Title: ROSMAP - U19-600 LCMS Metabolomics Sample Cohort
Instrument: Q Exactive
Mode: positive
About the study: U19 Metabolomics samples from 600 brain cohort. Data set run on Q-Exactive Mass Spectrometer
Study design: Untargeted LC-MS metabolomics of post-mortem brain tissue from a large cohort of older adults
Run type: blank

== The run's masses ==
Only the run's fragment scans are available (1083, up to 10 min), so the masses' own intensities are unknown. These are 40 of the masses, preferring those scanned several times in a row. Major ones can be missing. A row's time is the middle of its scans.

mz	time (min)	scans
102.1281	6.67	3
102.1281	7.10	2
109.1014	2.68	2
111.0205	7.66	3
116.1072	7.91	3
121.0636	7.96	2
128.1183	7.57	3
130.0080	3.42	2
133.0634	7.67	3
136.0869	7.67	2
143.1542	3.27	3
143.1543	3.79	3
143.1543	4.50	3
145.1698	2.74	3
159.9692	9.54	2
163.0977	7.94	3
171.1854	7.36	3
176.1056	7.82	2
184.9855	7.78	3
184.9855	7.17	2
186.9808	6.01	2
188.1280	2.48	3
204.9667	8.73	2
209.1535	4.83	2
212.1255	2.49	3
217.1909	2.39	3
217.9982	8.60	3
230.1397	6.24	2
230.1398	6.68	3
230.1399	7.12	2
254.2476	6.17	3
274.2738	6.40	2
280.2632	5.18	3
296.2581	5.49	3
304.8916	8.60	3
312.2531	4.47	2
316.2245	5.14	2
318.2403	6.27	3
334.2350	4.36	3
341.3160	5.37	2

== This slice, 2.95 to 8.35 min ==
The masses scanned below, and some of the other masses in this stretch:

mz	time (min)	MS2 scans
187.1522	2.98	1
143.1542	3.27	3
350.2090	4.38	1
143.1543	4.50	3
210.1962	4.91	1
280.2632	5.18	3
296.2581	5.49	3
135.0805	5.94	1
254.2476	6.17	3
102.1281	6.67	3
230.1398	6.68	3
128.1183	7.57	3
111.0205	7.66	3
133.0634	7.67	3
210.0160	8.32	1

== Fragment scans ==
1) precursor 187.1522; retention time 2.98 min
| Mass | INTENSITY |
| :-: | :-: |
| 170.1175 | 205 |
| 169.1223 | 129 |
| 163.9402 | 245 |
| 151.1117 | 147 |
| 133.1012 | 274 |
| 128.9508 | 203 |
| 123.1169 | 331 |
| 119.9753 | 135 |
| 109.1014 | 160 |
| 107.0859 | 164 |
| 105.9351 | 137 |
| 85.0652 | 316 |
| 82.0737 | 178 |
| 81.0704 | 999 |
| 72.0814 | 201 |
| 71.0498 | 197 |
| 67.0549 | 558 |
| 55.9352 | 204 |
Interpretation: The ion is C10H20NO2+. The selected precursor is its M+1 isotope peak. Estimated probability 0.98.

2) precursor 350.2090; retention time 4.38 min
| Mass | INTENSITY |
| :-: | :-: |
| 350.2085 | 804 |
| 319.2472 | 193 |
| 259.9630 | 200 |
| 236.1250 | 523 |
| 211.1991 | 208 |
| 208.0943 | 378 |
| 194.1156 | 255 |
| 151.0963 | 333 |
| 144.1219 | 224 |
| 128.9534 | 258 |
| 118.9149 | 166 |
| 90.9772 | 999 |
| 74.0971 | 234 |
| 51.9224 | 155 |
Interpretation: The ion is C18H33KNO3+. This ion alone may not settle the call.

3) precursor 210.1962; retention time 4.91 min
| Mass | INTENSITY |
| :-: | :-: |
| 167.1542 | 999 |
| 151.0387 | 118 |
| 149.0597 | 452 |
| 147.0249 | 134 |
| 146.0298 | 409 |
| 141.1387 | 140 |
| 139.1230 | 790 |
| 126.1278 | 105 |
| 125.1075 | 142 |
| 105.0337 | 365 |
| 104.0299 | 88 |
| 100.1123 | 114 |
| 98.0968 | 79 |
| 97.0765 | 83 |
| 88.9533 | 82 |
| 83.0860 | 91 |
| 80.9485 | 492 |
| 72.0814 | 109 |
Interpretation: Tentative composition C12H24N3+. This spectrum alone may not be enough to confirm it. Estimated probability 0.78.
Annotated peaks:
  167.1542 C10H19N2+ loss of C2H5N
  141.1387 C8H17N2+ loss of C4H7N
  139.1230 C8H15N2+ loss of C4H9N
  126.1278 C8H16N+ loss of C4H8N2
  125.1075 C7H13N2+ loss of C5H11N
  100.1123 C6H14N+
  98.0968 C6H12N+
  97.0765 C5H9N2+
  83.0860 C6H11+
  72.0814 C4H10N+

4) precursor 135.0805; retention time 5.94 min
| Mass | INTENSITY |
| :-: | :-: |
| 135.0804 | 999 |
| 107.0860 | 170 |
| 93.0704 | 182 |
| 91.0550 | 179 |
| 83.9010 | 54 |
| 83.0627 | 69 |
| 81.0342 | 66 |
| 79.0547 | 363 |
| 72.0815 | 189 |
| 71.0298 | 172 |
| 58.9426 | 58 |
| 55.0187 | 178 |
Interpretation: The ion is C9H11O+. A better scan would help confirm this. Estimated probability 0.98.
Annotated peaks:
  135.0804 C9H11O+ (precursor)
  107.0860 C8H11+ loss of CO
  93.0704 C7H9+ loss of C2H2O
  91.0550 C7H7+ loss of C2H4O
  81.0342 C5H5O+ loss of C4H6
  79.0547 C6H7+ loss of C3H4O
  55.0187 C3H3O+ loss of C6H8

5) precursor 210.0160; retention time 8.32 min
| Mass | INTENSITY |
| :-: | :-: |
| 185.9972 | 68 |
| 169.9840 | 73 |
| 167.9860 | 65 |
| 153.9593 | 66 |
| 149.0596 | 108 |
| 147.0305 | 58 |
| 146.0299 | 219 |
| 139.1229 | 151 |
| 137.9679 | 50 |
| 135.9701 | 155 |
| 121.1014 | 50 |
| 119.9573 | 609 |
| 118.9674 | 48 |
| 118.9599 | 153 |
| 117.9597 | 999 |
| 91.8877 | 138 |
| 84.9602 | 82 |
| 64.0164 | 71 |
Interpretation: No formula scored well. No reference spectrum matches.

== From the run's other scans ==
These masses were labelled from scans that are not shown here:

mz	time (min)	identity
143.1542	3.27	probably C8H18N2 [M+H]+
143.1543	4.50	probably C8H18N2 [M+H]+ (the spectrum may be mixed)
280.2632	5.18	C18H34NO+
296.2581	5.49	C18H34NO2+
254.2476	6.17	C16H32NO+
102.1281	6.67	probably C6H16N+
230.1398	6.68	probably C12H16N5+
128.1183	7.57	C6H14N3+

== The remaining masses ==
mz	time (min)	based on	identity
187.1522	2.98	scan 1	perhaps an isotope peak of C10H20NO2+
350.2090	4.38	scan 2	probably C18H33KNO3+
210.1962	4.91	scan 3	tentatively C12H24N3+
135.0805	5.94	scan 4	probably C9H11O+
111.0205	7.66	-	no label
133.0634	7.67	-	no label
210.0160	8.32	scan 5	no label